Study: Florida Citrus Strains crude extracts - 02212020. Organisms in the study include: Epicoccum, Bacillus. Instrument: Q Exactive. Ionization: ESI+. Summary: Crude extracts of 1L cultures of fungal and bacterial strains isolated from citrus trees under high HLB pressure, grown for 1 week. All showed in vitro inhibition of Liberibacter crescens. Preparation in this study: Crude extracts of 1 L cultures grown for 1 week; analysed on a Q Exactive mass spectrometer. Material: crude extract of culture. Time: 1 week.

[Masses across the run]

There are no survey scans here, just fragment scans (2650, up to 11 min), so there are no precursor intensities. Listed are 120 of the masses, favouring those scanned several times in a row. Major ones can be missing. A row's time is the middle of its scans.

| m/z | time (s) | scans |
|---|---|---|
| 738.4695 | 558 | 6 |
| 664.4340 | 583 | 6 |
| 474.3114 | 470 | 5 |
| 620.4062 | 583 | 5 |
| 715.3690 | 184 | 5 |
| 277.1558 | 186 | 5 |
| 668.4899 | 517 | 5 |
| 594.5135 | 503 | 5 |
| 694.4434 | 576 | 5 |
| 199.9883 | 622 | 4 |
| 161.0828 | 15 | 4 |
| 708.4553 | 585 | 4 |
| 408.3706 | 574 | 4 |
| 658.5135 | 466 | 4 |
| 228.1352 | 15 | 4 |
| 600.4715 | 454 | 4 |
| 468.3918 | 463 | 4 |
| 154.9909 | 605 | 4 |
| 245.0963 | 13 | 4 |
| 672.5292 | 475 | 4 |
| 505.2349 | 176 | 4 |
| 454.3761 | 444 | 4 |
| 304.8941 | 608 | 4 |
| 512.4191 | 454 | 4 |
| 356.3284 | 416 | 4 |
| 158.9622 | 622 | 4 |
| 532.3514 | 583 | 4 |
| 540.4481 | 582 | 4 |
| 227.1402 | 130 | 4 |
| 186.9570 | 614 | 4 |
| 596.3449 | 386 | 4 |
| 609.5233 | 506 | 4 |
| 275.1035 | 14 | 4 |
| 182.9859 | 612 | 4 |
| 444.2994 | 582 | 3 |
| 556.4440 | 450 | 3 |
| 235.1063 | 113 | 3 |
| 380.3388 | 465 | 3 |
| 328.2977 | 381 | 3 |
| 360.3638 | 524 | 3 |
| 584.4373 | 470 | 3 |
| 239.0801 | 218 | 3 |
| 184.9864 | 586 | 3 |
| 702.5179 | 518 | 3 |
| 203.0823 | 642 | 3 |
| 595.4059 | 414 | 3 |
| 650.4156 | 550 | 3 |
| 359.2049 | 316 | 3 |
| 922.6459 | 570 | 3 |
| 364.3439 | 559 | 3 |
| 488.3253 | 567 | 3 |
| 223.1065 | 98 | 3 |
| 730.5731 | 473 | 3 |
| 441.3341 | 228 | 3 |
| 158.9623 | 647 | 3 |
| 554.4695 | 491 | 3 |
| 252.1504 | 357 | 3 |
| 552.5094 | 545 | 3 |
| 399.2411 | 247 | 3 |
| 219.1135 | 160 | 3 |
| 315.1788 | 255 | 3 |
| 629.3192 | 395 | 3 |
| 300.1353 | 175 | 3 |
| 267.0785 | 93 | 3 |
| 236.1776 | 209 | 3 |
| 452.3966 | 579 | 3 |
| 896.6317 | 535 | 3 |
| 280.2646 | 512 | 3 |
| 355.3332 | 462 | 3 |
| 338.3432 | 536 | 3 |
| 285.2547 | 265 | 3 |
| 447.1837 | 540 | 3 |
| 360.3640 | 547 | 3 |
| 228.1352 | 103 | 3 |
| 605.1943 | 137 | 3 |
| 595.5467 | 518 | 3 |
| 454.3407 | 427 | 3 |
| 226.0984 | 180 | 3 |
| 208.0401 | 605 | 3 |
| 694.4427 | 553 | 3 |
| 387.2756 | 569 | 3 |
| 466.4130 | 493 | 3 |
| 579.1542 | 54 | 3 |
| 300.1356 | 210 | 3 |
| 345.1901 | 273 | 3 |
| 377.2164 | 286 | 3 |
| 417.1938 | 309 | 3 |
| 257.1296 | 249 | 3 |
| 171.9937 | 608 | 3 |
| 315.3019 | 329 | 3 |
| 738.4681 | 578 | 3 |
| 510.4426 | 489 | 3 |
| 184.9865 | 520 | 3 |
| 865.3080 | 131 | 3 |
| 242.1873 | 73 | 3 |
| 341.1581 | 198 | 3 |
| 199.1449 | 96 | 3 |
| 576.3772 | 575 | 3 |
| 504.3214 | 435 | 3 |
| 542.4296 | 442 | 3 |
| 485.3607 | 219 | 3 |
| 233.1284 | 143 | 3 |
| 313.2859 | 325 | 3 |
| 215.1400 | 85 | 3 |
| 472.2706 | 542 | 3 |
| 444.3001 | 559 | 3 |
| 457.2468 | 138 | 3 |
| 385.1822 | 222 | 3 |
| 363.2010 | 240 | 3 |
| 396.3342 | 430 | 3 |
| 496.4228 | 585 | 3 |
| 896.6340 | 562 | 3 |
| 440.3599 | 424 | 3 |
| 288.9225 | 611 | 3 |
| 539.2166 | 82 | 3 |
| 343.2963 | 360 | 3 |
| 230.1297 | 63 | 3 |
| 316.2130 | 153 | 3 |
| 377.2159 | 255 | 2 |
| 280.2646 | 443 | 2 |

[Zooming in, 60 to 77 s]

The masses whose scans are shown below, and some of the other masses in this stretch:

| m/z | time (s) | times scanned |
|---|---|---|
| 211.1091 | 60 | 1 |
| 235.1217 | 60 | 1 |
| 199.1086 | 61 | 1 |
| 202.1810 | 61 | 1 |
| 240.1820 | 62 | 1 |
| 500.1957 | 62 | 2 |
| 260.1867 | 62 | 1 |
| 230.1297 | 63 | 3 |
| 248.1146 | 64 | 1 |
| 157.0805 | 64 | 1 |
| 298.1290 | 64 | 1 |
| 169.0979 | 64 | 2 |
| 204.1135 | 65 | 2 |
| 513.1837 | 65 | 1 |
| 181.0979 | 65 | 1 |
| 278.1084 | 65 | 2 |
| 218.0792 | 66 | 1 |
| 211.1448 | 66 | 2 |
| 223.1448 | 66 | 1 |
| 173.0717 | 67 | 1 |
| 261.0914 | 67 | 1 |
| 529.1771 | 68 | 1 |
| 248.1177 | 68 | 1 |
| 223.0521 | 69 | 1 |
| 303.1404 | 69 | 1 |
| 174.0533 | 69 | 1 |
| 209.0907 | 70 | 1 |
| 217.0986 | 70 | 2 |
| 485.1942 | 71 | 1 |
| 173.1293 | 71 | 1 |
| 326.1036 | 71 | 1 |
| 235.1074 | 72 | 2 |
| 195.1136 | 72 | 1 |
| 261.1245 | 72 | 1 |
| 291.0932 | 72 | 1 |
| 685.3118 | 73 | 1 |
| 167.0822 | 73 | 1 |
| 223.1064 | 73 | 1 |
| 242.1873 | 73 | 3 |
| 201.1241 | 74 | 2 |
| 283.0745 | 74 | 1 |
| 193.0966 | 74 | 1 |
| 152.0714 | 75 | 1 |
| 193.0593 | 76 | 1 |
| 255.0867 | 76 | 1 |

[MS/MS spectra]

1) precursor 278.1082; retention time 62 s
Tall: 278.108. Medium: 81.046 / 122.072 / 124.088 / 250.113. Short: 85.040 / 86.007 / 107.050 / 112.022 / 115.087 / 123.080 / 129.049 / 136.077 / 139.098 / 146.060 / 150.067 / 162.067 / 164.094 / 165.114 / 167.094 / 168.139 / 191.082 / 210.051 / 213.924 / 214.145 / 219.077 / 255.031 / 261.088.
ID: Ranked ion formulas (unconfirmed): C12H16N5OS+, score 0.85. Top candidate: [M+H]+ of C12H15N5OS. Assuming C12H16N5OS+: fragment formulas: 250.113 C11H16N5S+, 167.094 C7H11N4O+, 165.114 C8H13N4+, 139.098 C6H11N4+, 129.049 C5H9N2S+, 124.088 C6H10N3+, 122.072 C6H8N3+, 112.022 C5H6NS+, 86.007 C3H4NS+, 81.046 C4H5N2+. Losses from the precursor: CO to 250.113.

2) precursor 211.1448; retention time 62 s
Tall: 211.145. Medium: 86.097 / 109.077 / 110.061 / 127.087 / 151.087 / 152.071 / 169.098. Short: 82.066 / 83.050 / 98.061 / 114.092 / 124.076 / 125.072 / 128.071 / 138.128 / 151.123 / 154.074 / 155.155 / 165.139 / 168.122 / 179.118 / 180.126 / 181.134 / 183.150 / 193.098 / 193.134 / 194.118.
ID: The ion is C11H19N2O2+. (p = 1.00).
Peaks: 82.066 C5H8N+ | 86.097 C5H12N+ | 98.061 C5H8NO+ | 109.077 C6H9N2+ | 110.061 C6H8NO+ | 114.092 C6H12NO+ (loss of C5H7NO) | 125.072 C6H9N2O+ (loss of C5H10O) | 127.087 C6H11N2O+ (loss of C5H8O) | 128.071 C6H10NO2+ (loss of C5H9N) | 138.128 C9H16N+ (loss of C2H3NO2) | 151.087 C8H11N2O+ (loss of C3H8O) | 151.123 C9H15N2+ (loss of C2H4O2) | 152.071 C8H10NO2+ (loss of C3H9N) | 155.155 C9H19N2+ (loss of C2O2) | 169.098 C8H13N2O2+ (loss of C3H6) | 179.118 C10H15N2O+ (loss of CH4O) | 183.150 C10H19N2O+ (loss of CO) | 193.134 C11H17N2O+ (loss of H2O) | 211.145 precursor

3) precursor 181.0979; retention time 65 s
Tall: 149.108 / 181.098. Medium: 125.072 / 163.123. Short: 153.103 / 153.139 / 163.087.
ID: Tentative composition C9H13N2O2+.

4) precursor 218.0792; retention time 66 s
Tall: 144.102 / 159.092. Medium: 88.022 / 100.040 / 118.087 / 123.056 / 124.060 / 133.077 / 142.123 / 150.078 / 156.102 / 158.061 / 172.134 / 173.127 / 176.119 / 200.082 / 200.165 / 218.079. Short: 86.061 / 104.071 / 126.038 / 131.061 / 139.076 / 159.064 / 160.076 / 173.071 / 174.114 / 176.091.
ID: Small ions: 150.078 C6H8N5+, 118.087 C5H12NO2+, 104.071 C4H10NO2+, 100.040 C4H6NO2+, 86.061 C4H8NO+.

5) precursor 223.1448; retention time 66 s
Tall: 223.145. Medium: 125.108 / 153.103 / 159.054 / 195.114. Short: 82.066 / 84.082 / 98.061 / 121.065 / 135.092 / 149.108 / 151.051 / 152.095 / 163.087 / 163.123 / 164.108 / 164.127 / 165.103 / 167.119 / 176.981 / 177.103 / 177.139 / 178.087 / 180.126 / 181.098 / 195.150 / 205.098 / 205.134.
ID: Tentative composition C12H19N2O2+. (p = 0.74).
Peaks: 82.066 C5H8N+ | 84.082 C5H10N+ | 98.061 C5H8NO+ | 121.065 C8H9O+ | 125.108 C7H13N2+ (loss of C5H6O2) | 135.092 C8H11N2+ (loss of C4H8O2) | 149.108 C9H13N2+ (loss of C3H6O2) | 151.051 C7H7N2O2+ (loss of C5H12) | 153.103 C8H13N2O+ (loss of C4H6O) | 163.087 C9H11N2O+ (loss of C3H8O) | 163.123 C10H15N2+ (loss of C2H4O2) | 164.108 C10H14NO+ (loss of C2H5NO) | 165.103 C9H13N2O+ (loss of C3H6O) | 167.119 C9H15N2O+ (loss of C3H4O) | 177.103 C10H13N2O+ (loss of C2H6O) | 177.139 C11H17N2+ (loss of CH2O2) | 178.087 C10H12NO2+ (loss of C2H7N) | 181.098 C9H13N2O2+ (loss of C3H6) | 195.114 C10H15N2O2+ (loss of C2H4) | 195.150 C11H19N2O+ (loss of CO) | 205.134 C12H17N2O+ (loss of H2O) | 223.145 precursor

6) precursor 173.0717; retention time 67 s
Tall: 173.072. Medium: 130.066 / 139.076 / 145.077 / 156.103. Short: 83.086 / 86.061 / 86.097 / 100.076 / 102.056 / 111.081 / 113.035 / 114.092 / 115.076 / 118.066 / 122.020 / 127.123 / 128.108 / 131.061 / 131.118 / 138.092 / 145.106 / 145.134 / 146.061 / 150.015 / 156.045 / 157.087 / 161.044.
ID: Ion C10H9N2O+, likely [M+H]+ of C10H8N2O; structure open.

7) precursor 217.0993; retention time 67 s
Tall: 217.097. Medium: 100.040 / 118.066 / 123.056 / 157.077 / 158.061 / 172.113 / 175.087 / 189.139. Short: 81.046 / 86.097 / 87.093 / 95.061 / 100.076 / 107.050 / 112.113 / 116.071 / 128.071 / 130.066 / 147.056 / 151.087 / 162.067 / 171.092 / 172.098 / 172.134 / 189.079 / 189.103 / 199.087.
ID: Small ions: 157.077 C10H9N2+, 151.087 C8H11N2O+, 130.066 C9H8N+, 128.071 C6H10NO2+, 123.056 C6H7N2O+, 118.066 C8H8N+, 116.071 C5H10NO2+, 107.050 C7H7O+, 95.061 C5H7N2+, 81.046 C4H5N2+.

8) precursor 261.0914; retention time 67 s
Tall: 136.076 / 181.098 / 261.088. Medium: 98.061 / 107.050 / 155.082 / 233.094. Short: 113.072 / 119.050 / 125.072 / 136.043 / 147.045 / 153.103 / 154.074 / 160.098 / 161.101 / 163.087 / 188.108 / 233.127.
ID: Ranked ion formulas (unconfirmed): C10H17N2O4S+, score 0.69. Top candidate: [M+H]+ of C10H16N2O4S. Assuming C10H17N2O4S+: peaks explained: 181.098 C9H13N2O2+, 163.087 C9H11N2O+, 155.082 C7H11N2O2+, 153.103 C8H13N2O+, 136.076 C8H10NO+, 136.043 C4H10NO2S+, 125.072 C6H9N2O+, 107.050 C7H7O+, 98.061 C5H8NO+.

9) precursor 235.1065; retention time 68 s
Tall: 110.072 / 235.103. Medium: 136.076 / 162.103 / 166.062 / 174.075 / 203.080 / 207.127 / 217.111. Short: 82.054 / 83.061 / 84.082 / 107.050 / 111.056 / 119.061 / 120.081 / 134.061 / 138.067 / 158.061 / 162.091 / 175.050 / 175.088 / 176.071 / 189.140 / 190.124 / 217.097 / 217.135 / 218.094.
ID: Tentative composition C10H16N2NaO3+. This ion alone may not settle the call.

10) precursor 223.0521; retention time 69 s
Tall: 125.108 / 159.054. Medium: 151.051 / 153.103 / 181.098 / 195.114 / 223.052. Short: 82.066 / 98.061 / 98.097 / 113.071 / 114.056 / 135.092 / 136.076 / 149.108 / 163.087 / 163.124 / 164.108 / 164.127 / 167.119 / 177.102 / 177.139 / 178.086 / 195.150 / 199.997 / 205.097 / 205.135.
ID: Ion C8H12N2NaO2S+, likely [M+Na]+ of C8H12N2O2S; structure open.

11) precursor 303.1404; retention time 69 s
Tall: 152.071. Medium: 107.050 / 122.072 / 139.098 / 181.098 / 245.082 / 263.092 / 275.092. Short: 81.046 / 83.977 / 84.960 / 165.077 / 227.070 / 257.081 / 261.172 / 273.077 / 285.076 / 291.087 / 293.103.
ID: Possibly a dimer of the ion at 152.071. Small ions: 139.098 C6H11N4+, 122.072 C6H8N3+, 107.050 C7H7O+, 81.046 C4H5N2+.

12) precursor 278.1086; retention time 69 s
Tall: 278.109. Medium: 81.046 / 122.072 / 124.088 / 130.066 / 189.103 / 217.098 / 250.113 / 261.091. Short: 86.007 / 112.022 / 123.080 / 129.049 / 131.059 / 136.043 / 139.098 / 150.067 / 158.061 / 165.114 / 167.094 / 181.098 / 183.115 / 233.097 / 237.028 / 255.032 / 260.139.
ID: Losses from the precursor: CO to 250.113. Small ions: 167.094 C7H11N4O+, 165.114 C8H13N4+, 139.098 C6H11N4+, 124.088 C6H10N3+, 122.072 C6H8N3+, 81.046 C4H5N2+.

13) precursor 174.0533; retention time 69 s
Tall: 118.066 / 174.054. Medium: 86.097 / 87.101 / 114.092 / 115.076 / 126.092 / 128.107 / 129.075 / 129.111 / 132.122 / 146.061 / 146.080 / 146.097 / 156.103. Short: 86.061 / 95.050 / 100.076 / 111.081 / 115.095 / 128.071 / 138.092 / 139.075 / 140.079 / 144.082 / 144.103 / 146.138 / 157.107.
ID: The ion is C8H9NNaO2+. This ion alone may not settle the call.

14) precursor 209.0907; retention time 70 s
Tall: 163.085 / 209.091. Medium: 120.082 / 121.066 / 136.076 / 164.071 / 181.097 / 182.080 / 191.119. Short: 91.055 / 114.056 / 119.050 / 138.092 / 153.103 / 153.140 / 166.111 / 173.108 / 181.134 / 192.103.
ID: Losses from the precursor: HCN to 182.080, CH2O2 to 163.085. Small ions: 136.076 C8H10NO+.

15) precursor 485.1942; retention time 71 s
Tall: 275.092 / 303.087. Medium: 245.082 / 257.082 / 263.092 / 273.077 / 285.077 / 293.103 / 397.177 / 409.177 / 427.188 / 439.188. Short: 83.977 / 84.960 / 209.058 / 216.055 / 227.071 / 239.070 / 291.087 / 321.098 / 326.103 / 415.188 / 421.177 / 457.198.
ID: Precursor ion composition C25H29N2O8+; no structure assigned.
Peaks: 227.071 C14H11O3+ | 245.082 C14H13O4+ | 257.082 C15H13O4+ | 263.092 C14H15O5+ | 273.077 C15H13O5+ | 275.092 C15H15O5+ | 285.077 C16H13O5+ | 291.087 C15H15O6+ | 293.103 C15H17O6+ | 303.087 C16H15O6+ | 397.177 C22H25N2O5+ (loss of C3H4O3) | 409.177 C23H25N2O5+ (loss of C2H4O3) | 415.188 C22H27N2O6+ (loss of C3H2O2) | 421.177 C24H25N2O5+ (loss of CH2O2 + H2O) | 427.188 C23H27N2O6+ (loss of C2H2O2) | 439.188 C24H27N2O6+ (loss of CH2O2)

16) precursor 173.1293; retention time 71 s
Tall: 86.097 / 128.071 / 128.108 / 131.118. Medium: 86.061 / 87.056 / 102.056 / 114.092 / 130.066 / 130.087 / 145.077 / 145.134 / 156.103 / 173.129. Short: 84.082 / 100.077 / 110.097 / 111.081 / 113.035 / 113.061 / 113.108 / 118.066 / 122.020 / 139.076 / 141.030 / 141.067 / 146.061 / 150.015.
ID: The ion is C8H17N2O2+. (p = 1.00). Likely class: Carboxylic acids and derivatives.
Peaks: 84.082 C5H10N+ (loss of C3H7NO2) | 86.061 C4H8NO+ (loss of C4H9NO) | 86.097 C5H12N+ (loss of C3H5NO2) | 87.056 C3H7N2O+ (loss of C5H10O) | 102.056 C4H8NO2+ (loss of C4H9N) | 114.092 C6H12NO+ (loss of C2H5NO) | 128.071 C6H10NO2+ (loss of C2H7N) | 128.108 C7H14NO+ (loss of CH3NO) | 130.087 C6H12NO2+ (loss of C2H5N) | 131.118 C6H15N2O+ (loss of C2H2O) | 145.134 C7H17N2O+ (loss of CO) | 156.103 C8H14NO2+ (loss of NH3) | 173.129 precursor

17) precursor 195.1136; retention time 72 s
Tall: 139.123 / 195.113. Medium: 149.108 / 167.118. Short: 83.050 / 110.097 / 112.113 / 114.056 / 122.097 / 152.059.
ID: The ion is C10H15N2O2+. (p = 1.00). Likely class: Carboxylic acids and derivatives.
Peaks: 110.097 C7H12N+ (loss of C3H3NO2) | 112.113 C7H14N+ (loss of C3HNO2) | 139.123 C8H15N2+ (loss of C2O2) | 149.108 C9H13N2+ (loss of CH2O2) | 167.118 C9H15N2O+ (loss of CO) | 195.113 precursor

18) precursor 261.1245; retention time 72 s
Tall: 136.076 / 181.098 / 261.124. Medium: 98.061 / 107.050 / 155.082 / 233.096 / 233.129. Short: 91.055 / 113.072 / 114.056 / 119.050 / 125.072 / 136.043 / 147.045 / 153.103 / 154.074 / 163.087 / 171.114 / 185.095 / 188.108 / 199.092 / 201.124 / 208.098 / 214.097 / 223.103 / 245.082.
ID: The ion is C14H17N2O3+. (p = 1.00). Likely class: Carboxylic acids and derivatives.
Peaks: 98.061 C5H8NO+ | 107.050 C7H7O+ | 113.072 C5H9N2O+ | 125.072 C6H9N2O+ | 136.076 C8H10NO+ | 147.045 C9H7O2+ | 155.082 C7H11N2O2+ | 181.098 C9H13N2O2+ (loss of C5H4O) | 208.098 C11H14NO3+ (loss of C3H3N) | 233.129 C13H17N2O2+ (loss of CO) | 261.124 precursor

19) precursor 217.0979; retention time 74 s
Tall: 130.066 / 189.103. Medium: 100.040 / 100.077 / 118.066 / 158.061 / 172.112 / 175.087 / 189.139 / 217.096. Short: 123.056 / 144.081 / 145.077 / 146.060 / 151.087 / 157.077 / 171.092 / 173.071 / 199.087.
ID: The ion is C12H13N2O2+. (p = 0.99).
Peaks: 100.040 C4H6NO2+ | 118.066 C8H8N+ (loss of C4H5NO2) | 130.066 C9H8N+ (loss of C3H5NO2) | 144.081 C10H10N+ (loss of C2H3NO2) | 146.060 C9H8NO+ (loss of C3H5NO) | 157.077 C10H9N2+ (loss of C2H4O2) | 158.061 C10H8NO+ (loss of C2H5NO) | 171.092 C11H11N2+ (loss of CH2O2) | 175.087 C10H11N2O+ (loss of C2H2O) | 189.103 C11H13N2O+ (loss of CO) | 217.096 precursor

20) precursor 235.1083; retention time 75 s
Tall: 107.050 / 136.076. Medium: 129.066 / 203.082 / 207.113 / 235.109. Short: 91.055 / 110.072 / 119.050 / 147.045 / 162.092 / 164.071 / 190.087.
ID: The ion is C12H15N2O3+. (p = 1.00). Likely class: Carboxylic acids and derivatives.
Peaks: 107.050 C7H7O+ | 129.066 C5H9N2O2+ | 136.076 C8H10NO+ (loss of C4H5NO2) | 162.092 C10H12NO+ (loss of C2H3NO2) | 203.082 C11H11N2O2+ (loss of CH4O) | 207.113 C11H15N2O2+ (loss of CO) | 235.109 precursor

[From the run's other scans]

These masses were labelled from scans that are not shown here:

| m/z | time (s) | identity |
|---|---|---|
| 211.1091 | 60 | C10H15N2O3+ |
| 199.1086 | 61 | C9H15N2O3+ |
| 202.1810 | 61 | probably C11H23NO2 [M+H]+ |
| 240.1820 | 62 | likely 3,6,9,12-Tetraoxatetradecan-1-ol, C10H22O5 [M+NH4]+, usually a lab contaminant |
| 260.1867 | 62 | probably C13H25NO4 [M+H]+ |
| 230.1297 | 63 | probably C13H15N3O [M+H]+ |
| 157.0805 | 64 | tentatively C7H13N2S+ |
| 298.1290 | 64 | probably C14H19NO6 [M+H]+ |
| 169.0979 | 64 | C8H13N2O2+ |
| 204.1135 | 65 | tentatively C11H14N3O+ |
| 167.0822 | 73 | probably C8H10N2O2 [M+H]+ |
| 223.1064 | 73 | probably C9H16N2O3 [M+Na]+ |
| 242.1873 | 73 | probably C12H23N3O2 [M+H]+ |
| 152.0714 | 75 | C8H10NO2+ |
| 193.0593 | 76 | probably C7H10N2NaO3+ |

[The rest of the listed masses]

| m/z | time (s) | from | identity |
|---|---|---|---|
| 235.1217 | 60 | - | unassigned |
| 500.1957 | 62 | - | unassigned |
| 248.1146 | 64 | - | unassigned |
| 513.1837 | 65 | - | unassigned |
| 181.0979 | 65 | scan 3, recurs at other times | tentatively C9H13N2O2+ (perhaps background, or a peak's tail) |
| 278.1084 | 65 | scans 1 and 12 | unassigned |
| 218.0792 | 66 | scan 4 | unassigned |
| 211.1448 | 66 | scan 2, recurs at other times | C11H19N2O2+ (perhaps background, or a peak's tail) |
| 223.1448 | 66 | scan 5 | tentatively C12H19N2O2+ |
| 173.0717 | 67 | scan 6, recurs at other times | probably C10H8N2O [M+H]+ (perhaps background, or a peak's tail) |
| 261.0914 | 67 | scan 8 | unassigned |
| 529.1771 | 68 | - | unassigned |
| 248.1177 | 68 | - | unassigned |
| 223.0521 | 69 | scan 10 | probably C8H12N2O2S [M+Na]+ |
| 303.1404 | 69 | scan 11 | unassigned |
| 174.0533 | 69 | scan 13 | probably C8H9NNaO2+ |
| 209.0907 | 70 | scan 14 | unassigned |
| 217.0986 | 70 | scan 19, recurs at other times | C12H13N2O2+ (perhaps background, or a peak's tail) |
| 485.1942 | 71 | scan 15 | C25H29N2O8+ |
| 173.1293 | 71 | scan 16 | C8H17N2O2+ |
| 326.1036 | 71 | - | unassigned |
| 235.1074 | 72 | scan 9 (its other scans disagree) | tentatively C10H16N2NaO3+ |
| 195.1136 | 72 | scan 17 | C10H15N2O2+ |
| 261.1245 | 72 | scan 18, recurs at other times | C14H17N2O3+ (perhaps background, or a peak's tail) |
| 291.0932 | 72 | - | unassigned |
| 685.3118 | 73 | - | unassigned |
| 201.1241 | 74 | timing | probably [M+H]+ of the molecule that gives 223.1064 (C9H16N2O3) |
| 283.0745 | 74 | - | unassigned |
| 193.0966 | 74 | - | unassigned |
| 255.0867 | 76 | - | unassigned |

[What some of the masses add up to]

- At 73 s, 2 masses probably come from one molecule, C9H16N2O3: 223.1064 [M+Na]+ and 201.1241 [M+H]+.